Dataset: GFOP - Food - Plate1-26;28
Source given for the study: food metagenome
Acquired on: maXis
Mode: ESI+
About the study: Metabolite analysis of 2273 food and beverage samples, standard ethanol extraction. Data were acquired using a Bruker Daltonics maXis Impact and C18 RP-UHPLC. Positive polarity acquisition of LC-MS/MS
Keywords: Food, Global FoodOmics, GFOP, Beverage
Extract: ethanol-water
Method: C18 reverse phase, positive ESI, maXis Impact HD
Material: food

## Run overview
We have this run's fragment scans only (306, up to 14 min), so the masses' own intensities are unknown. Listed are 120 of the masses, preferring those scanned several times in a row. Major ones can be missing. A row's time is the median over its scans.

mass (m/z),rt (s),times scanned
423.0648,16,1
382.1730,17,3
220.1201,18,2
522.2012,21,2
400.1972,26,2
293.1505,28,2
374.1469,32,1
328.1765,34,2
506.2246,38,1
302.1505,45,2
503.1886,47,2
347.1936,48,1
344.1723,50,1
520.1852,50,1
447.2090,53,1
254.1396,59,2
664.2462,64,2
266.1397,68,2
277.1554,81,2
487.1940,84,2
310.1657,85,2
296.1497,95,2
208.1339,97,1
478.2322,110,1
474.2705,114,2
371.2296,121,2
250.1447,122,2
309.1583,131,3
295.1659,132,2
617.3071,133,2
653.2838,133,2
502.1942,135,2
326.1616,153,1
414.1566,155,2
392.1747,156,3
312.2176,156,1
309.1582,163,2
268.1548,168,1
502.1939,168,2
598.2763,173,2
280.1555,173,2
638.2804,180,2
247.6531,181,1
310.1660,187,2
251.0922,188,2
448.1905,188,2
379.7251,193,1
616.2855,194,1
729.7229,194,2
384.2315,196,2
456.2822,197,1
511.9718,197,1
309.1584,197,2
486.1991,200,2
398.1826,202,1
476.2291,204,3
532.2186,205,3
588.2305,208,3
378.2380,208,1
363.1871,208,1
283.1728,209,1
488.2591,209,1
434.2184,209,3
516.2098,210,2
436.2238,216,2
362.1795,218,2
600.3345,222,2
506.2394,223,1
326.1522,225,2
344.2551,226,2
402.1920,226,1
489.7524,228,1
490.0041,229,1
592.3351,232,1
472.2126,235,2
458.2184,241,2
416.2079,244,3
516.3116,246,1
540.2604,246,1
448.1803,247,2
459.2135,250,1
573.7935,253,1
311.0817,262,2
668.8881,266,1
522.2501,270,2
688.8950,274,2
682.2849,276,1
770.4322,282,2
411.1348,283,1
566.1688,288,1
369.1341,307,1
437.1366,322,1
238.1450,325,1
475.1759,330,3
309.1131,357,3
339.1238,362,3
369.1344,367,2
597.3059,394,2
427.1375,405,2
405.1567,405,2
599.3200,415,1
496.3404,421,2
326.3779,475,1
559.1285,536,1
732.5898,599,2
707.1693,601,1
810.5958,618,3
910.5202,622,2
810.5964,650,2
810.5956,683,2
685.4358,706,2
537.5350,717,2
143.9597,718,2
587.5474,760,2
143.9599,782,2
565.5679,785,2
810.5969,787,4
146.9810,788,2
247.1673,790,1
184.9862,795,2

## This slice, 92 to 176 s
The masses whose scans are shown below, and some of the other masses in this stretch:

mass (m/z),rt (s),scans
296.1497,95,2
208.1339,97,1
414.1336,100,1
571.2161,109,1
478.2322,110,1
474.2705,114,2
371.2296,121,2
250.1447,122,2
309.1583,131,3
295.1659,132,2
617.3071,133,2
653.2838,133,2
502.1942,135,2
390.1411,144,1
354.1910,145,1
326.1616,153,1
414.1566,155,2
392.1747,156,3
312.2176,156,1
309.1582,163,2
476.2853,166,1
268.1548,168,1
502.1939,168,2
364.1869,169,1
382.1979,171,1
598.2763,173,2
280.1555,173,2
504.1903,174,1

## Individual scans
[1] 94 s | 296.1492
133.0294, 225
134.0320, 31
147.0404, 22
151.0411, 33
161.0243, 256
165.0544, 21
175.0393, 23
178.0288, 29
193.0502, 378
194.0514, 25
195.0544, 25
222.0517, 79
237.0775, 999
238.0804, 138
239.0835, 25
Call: Tentatively COc1cc(C=CC(=O)OCC[N+](C)(C)C)cc(O)c1O (C15H22NO5, [M]+). Confidence 0.68.
Structure candidates for C15H22NO5 [M]+, most likely first:
  COc1cc(C=CC(=O)OCC[N+](C)(C)C)cc(O)c1O: 0.68
  not listed: 0.32
Annotated peaks:
  133.0294: C8H5O2+
  161.0243: C9H5O3+
  193.0502: C10H9O4+
  237.0775: C12H13O5+ (C3H9N lost)

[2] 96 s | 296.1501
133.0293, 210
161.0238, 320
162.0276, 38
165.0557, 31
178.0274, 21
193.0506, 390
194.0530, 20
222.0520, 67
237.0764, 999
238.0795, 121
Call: Tentatively COc1cc(C=CC(=O)OCC[N+](C)(C)C)cc(O)c1O (C15H22NO5, [M]+). Confidence 0.68.
Structure candidates for C15H22NO5 [M]+, most likely first:
  COc1cc(C=CC(=O)OCC[N+](C)(C)C)cc(O)c1O: 0.68
  not listed: 0.32
Annotated peaks:
  133.0293: C8H5O2+
  161.0238: C9H5O3+
  193.0506: C10H9O4+
  237.0764: C12H13O5+ (C3H9N lost)

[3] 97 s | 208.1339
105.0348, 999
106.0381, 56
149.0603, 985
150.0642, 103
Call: Tentatively Benzoylcholine, C[N+](C)(C)CCOC(=O)c1ccccc1 (C12H18NO2, [M]+). Confidence 0.67. Likely class: Benzene and substituted derivatives.
Structure candidates for C12H18NO2 [M]+, most likely first:
  Benzoylcholine, C[N+](C)(C)CCOC(=O)c1ccccc1: 0.67
  not listed: 0.33
Annotated peaks:
  105.0348: C7H5O+
  149.0603: C9H9O2+ (C3H9N lost)

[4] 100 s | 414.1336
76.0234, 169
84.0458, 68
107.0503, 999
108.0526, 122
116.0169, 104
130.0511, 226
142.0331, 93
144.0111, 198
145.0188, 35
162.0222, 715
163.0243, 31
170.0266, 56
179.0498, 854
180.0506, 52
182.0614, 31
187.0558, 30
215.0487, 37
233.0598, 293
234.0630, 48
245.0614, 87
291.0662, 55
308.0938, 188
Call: [M+H]+ of C17H23N3O7S; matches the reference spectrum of C=CC=CC=CC(=O)NC(CCC(=O)NC(CS)C(=O)NCC(=O)O)C(=O)O. Could also be O=C(O)CNC(=O)C(CS)NC(=O)CCC(NCc1ccccc1O)C(=O)O.
Annotated peaks:
  84.0458: C4H6NO+
  107.0503: C7H7O+
  116.0169: C4H6NOS+
  130.0511: C5H8NO3+
  142.0331: C6H8NOS+
  245.0614: C9H13N2O4S+
  291.0662: C10H15N2O6S+
  308.0938: C10H18N3O6S+

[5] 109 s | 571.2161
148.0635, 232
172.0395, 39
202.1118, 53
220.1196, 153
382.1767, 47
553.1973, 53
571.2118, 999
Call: Candidate ion formulas, none certain: C25H35N2O13+ 0.11. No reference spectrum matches.

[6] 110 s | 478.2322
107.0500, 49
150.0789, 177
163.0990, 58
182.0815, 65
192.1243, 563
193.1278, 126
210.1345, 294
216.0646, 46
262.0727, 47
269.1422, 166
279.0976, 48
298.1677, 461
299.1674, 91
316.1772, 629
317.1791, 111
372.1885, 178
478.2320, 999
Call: Neutral losses: C6H12O6 to 298.1677. Low-mass fragments fit 107.0500 C7H7O+. Formula: undetermined. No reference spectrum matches.

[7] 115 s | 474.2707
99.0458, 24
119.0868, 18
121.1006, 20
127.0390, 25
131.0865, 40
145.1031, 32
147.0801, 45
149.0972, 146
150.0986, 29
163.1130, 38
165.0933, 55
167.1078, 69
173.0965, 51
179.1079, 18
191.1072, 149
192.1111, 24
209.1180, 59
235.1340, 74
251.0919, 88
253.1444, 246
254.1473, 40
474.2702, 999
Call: Low-mass fragments fit 163.1130 C11H15O+, 149.0972 C10H13O+, 131.0865 C10H11+, 119.0868 C9H11+. Formula: undetermined. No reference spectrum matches.

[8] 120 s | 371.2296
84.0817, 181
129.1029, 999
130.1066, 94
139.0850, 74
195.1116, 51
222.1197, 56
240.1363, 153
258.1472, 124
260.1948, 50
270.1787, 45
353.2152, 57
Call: Ion formula C17H31N4O5+; adduct and structure open. Confidence 1.00.
Structure candidates, most likely first:
  Glu-Lys-Leu, CC(C)CC(NC(=O)C(CCCCN)NC(=O)C(N)CCC(=O)O)C(=O)O as [M+H-H2O]+: 0.06
  CC(C)CC(NC(=O)C(CCCCN)NC(=O)C1CCC(=O)N1)C(=O)O as [M+H]+ (in silico): 0.04
  Glu-Lys-Ile, CCC(C)C(NC(=O)C(CCCCN)NC(=O)C(N)CCC(=O)O)C(=O)O as [M+H-H2O]+: 0.04
  not listed: 0.86
Annotated peaks:
  84.0817: C5H10N+
  129.1029: C6H13N2O+
  240.1363: C11H18N3O3+
  258.1472: C11H20N3O4+

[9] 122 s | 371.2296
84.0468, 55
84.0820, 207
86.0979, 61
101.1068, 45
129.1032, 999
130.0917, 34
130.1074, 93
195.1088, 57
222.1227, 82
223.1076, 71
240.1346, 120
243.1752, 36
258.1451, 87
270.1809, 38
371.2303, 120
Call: Ion formula C17H31N4O5+; adduct and structure open. Confidence 1.00.
Structure candidates, most likely first:
  Glu-Lys-Leu, CC(C)CC(NC(=O)C(CCCCN)NC(=O)C(N)CCC(=O)O)C(=O)O as [M+H-H2O]+: 0.06
  CC(C)CC(NC(=O)C(CCCCN)NC(=O)C1CCC(=O)N1)C(=O)O as [M+H]+ (in silico): 0.04
  Glu-Lys-Ile, CCC(C)C(NC(=O)C(CCCCN)NC(=O)C(N)CCC(=O)O)C(=O)O as [M+H-H2O]+: 0.04
  not listed: 0.86
Annotated peaks:
  84.0820: C5H10N+
  129.1032: C6H13N2O+
  195.1088: C5H15N4O4+
  223.1076: C11H15N2O3+
  240.1346: C11H18N3O3+
  258.1451: C11H20N3O4+
  371.2303: C17H31N4O5+ (precursor)

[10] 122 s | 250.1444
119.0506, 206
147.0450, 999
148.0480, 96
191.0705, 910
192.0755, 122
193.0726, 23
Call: Tentatively 4-Coumaroylcholine, C[N+](C)(C)CCOC(=O)C=Cc1ccc(O)cc1 (C14H20NO3, [M]+). Confidence 0.61. Likely class: Cinnamic acids and derivatives.
Structure candidates for C14H20NO3 [M]+, most likely first:
  4-Coumaroylcholine, C[N+](C)(C)CCOC(=O)C=Cc1ccc(O)cc1: 0.61
  not listed: 0.39
Annotated peaks:
  119.0506: C8H7O+
  147.0450: C9H7O2+
  191.0705: C11H11O3+ (C3H9N lost)

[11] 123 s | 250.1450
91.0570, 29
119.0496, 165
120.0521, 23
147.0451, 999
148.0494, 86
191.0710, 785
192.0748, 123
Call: Tentatively 4-Coumaroylcholine, C[N+](C)(C)CCOC(=O)C=Cc1ccc(O)cc1 (C14H20NO3, [M]+). Confidence 0.61.
Structure candidates for C14H20NO3 [M]+, most likely first:
  4-Coumaroylcholine, C[N+](C)(C)CCOC(=O)C=Cc1ccc(O)cc1: 0.61
  not listed: 0.39
Annotated peaks:
  119.0496: C8H7O+
  147.0451: C9H7O2+
  191.0710: C11H11O3+ (C3H9N lost)

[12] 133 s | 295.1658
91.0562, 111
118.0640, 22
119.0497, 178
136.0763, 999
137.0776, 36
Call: H-Tyr-Leu-OH, CC(C)CC(NC(=O)C(N)Cc1ccc(O)cc1)C(=O)O or a close isomer (C15H22N2O4, [M+H]+). Confidence 0.95.
Structure candidates for C15H22N2O4 [M+H]+, most likely first:
  H-Tyr-Leu-OH, CC(C)CC(NC(=O)C(N)Cc1ccc(O)cc1)C(=O)O: 0.41
  H-Tyr-Ile-OH, CCC(C)C(NC(=O)C(N)Cc1ccc(O)cc1)C(=O)O: 0.09
  not listed: 0.50
Annotated peaks:
  119.0497: C8H7O+
  136.0763: C8H10NO+

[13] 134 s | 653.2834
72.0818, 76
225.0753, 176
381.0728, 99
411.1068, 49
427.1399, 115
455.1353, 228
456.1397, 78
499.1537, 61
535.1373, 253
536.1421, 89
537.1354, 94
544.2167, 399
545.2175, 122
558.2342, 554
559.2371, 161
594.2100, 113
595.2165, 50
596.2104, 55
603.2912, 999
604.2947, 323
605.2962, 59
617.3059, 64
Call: Neutral losses: C3H9N to 594.2100. Low-mass fragments fit 72.0818 C4H10N+. Formula: undetermined. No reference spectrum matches.

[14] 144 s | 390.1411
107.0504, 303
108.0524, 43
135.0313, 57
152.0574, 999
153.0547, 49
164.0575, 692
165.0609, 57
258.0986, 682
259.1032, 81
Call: Tentatively O=c1[nH]c(NCc2ccc(O)cc2)nc2c1ncn2C1OC(CO)C(O)C1O (C17H19N5O6, [M+H]+). Confidence 0.68.
Structure candidates for C17H19N5O6 [M+H]+, most likely first:
  O=c1[nH]c(NCc2ccc(O)cc2)nc2c1ncn2C1OC(CO)C(O)C1O: 0.68
  not listed: 0.32
Annotated peaks:
  107.0504: C7H7O+
  135.0313: C5H3N4O+
  152.0574: C5H6N5O+
  153.0547: C8H9O3+
  164.0575: C6H6N5O+

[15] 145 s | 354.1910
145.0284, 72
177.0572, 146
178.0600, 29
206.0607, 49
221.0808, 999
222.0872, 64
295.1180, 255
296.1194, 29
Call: C18H28NO6+; most likely C18H28NO6 as [M]+. No structure assigned. Confidence 0.73.
Annotated peaks:
  145.0284: C9H5O2+
  177.0572: C13H7N+•
  221.0808: C12H13O4+
  295.1180: C15H19O6+ (C3H9N lost)

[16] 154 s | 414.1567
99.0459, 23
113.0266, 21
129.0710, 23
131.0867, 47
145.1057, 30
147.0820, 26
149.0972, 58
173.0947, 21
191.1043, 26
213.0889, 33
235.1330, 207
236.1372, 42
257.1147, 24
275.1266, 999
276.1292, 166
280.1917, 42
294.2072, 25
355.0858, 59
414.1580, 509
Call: Low-mass fragments fit 149.0972 C10H13O+. Candidate ion formulas, none certain: C17H29NNaO7S+ 0.15. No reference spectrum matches.

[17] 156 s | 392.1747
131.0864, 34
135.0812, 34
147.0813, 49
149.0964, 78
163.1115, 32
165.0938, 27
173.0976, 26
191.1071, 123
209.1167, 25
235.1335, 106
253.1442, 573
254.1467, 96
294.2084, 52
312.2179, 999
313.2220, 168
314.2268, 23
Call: Neutral losses: SO3 to 312.2179. Candidate ion formulas, none certain: C17H30NO7S+ 0.28. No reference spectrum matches.

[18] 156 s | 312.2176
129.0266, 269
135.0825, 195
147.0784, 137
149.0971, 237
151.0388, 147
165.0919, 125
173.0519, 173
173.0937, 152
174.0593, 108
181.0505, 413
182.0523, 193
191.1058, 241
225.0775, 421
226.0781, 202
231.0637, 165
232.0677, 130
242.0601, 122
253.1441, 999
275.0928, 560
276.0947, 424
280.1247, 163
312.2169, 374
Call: Tentative composition C17H30NO4+. Some main peaks are unassigned, so the spectrum may be mixed.

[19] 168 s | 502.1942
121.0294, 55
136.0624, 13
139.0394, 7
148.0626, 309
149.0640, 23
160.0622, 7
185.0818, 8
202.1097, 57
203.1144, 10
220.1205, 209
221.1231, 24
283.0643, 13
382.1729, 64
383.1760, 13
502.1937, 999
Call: Tentative composition C23H28N5O8+. Confidence 0.51.
Annotated peaks:
  121.0294: C7H5O2+
  136.0624: C5H6N5+
  148.0626: C6H6N5+
  382.1729: C16H24N5O6+
  502.1937: C23H28N5O8+ (precursor)

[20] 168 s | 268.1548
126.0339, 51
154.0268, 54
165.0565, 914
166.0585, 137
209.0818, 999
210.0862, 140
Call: Tentative composition C14H22NO4+. Confidence 0.77.
Annotated peaks:
  165.0565: C9H9O3+
  209.0818: C11H13O4+ (C3H9N lost)

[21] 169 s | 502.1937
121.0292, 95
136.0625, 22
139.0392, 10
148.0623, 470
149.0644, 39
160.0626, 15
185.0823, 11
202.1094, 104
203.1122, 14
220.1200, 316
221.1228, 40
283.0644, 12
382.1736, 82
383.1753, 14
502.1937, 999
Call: Tentative composition C23H28N5O8+. Confidence 0.51.
Annotated peaks:
  121.0292: C7H5O2+
  136.0625: C5H6N5+
  148.0623: C6H6N5+
  382.1736: C16H24N5O6+
  502.1937: C23H28N5O8+ (precursor)

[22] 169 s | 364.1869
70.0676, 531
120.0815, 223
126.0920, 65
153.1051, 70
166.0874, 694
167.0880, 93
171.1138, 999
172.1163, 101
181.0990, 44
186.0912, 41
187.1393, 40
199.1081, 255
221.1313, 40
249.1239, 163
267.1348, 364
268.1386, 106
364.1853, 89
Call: [M+H]+ of C18H25N3O5; a weak lead is Pro-Thr-Phe, CC(O)C(NC(=O)C1CCCN1)C(=O)NC(Cc1ccccc1)C(=O)O or something close to it. Confidence 0.51.
Structure candidates for C18H25N3O5 [M+H]+, most likely first:
  Pro-Thr-Phe, CC(O)C(NC(=O)C1CCCN1)C(=O)NC(Cc1ccccc1)C(=O)O: 0.36
  not listed: 0.64
Annotated peaks:
  120.0815: C8H10N+
  126.0920: C7H12NO+
  166.0874: C9H12NO2+
  171.1138: C8H15N2O2+
  181.0990: C9H13N2O2+
  199.1081: C9H15N2O3+
  249.1239: C13H17N2O3+
  267.1348: C13H19N2O4+ (C5H7NO lost)
  364.1853: C18H26N3O5+ (precursor)

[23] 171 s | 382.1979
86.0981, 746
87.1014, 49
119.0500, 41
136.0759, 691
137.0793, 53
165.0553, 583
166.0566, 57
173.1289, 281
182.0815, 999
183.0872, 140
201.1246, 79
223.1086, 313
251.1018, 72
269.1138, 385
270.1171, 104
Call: [M+H]+ of C18H27N3O6; a weak lead is Ile-Ser-Tyr, CCC(C)C(N)C(=O)NC(CO)C(=O)NC(Cc1ccc(O)cc1)C(=O)O or something close to it. Confidence 0.52.
Annotated peaks:
  119.0500: C8H7O+
  136.0759: C8H10NO+
  165.0553: C9H9O3+
  173.1289: C8H17N2O2+
  182.0815: C9H12NO3+
  201.1246: C9H17N2O3+
  223.1086: C11H15N2O3+
  269.1138: C12H17N2O5+

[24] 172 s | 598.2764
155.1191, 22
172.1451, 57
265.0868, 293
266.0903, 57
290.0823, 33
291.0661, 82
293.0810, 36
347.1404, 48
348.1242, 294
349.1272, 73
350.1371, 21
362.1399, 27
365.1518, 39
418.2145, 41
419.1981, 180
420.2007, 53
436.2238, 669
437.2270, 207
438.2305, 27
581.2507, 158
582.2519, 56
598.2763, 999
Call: C31H40N3O9+; most likely C31H39N3O9 as [M+H]+. No structure assigned. Confidence 0.97.
Structure candidates for C31H39N3O9 [M+H]+, most likely first:
  O=C1C=Cc2ccc(OC3OC(CO)C(O)C(O)C3O)c(c2)Oc2ccc(cc2)C=CC(=O)NCCCNCCCCN1: 0.46
  O=C1C=Cc2ccc(cc2)Oc2cc(ccc2OC2OC(CO)C(O)C(O)C2O)C=CC(=O)NCCCNCCCCN1 (in silico): 0.06
  not listed: 0.48
Annotated peaks:
  172.1451: C8H18N3O+
  265.0868: C17H13O3+
  290.0823: C18H12NO3+
  291.0661: C18H11O4+
  347.1404: C21H19N2O3+
  348.1242: C21H18NO4+
  362.1399: C22H20NO4+
  365.1518: C21H21N2O4+
  418.2145: C25H28N3O3+
  419.1981: C25H27N2O4+
  436.2238: C25H30N3O4+
  581.2507: C31H37N2O9+ (NH3 lost)
  598.2763: C31H40N3O9+ (precursor)

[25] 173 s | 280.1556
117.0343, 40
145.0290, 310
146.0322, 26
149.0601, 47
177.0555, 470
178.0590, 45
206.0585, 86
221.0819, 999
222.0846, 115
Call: Likely Feruloylcholine, COc1cc(C=CC(=O)OCC[N+](C)(C)C)ccc1O (C15H22NO4, [M]+). Confidence 0.77. Likely class: Cinnamic acids and derivatives.
Structure candidates for C15H22NO4 [M]+, most likely first:
  Feruloylcholine, COc1cc(C=CC(=O)OCC[N+](C)(C)C)ccc1O: 0.77
  COc1ccc(C=CC(=O)OCC[N+](C)(C)C)cc1O: 0.05
  not listed: 0.18
Annotated peaks:
  145.0290: C9H5O2+
  149.0601: C9H9O2+
  177.0555: C10H9O3+ feruloyl acylium
  221.0819: C12H13O4+ (C3H9N lost)

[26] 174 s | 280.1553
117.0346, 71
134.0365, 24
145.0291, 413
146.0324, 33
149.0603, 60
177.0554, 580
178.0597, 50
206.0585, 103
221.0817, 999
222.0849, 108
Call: Likely Feruloylcholine, COc1cc(C=CC(=O)OCC[N+](C)(C)C)ccc1O (C15H22NO4, [M]+). Confidence 0.77.
Structure candidates for C15H22NO4 [M]+, most likely first:
  Feruloylcholine, COc1cc(C=CC(=O)OCC[N+](C)(C)C)ccc1O: 0.77
  COc1ccc(C=CC(=O)OCC[N+](C)(C)C)cc1O: 0.05
  not listed: 0.18
Annotated peaks:
  117.0346: C8H5O+
  145.0291: C9H5O2+
  149.0603: C9H9O2+
  177.0554: C10H9O3+ feruloyl acylium
  206.0585: C11H10O4+•
  221.0817: C12H13O4+ (C3H9N lost)

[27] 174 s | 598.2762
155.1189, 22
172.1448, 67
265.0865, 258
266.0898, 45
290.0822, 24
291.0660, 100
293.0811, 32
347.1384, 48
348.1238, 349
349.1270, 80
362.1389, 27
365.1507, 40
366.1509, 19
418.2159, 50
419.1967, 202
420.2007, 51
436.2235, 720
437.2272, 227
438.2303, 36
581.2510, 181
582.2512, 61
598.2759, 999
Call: C31H40N3O9+; most likely C31H39N3O9 as [M+H]+. No structure assigned. Confidence 0.97. Likely class: Organooxygen compounds.
Structure candidates for C31H39N3O9 [M+H]+, most likely first:
  O=C1C=Cc2ccc(OC3OC(CO)C(O)C(O)C3O)c(c2)Oc2ccc(cc2)C=CC(=O)NCCCNCCCCN1: 0.46
  O=C1C=Cc2ccc(cc2)Oc2cc(ccc2OC2OC(CO)C(O)C(O)C2O)C=CC(=O)NCCCNCCCCN1 (in silico): 0.06
  not listed: 0.48
Annotated peaks:
  172.1448: C8H18N3O+
  265.0865: C17H13O3+
  291.0660: C18H11O4+
  348.1238: C21H18NO4+
  365.1507: C21H21N2O4+
  418.2159: C25H28N3O3+
  581.2510: C31H37N2O9+ (NH3 lost)
  582.2512: C30H36N3O9+ (CH4 lost)
  598.2759: C31H40N3O9+ (precursor)

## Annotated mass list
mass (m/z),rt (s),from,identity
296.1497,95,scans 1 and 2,"tentatively COc1cc(C=CC(=O)OCC[N+](C)(C)C)cc(O)c1O, C15H22NO5 [M]+"
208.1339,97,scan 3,"tentatively Benzoylcholine, C12H18NO2 [M]+"
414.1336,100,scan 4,"putatively C=CC=CC=CC(=O)NC(CCC(=O)NC(CS)C(=O)NCC(=O)O)C(=O)O or an isomer, C17H23N3O7S [M+H]+"
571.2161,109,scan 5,unassigned
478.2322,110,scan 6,unassigned
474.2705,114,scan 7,unassigned
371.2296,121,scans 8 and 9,C17H31N4O5+
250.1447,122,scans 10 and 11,"tentatively 4-Coumaroylcholine, C14H20NO3 [M]+"
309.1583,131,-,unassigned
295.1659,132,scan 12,"H-Tyr-Leu-OH or an isomer, C15H22N2O4 [M+H]+"
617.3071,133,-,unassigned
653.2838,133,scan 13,unassigned
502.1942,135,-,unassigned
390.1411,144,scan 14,"tentatively O=c1[nH]c(NCc2ccc(O)cc2)nc2c1ncn2C1OC(CO)C(O)C1O, C17H19N5O6 [M+H]+"
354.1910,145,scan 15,probably C18H28NO6 [M]+
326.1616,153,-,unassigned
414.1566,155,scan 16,unassigned
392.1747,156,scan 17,unassigned
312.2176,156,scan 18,tentatively C17H30NO4+ (the spectrum may be mixed)
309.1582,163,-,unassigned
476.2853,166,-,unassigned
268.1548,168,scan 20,tentatively C14H22NO4+
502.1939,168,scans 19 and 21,tentatively C23H28N5O8+
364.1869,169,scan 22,"tentatively Pro-Thr-Phe or an isomer, C18H25N3O5 [M+H]+"
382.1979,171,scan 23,"tentatively Ile-Ser-Tyr or an isomer, C18H27N3O6 [M+H]+"
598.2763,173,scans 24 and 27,probably C31H39N3O9 [M+H]+
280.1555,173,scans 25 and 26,"likely Feruloylcholine, C15H22NO4 [M]+"
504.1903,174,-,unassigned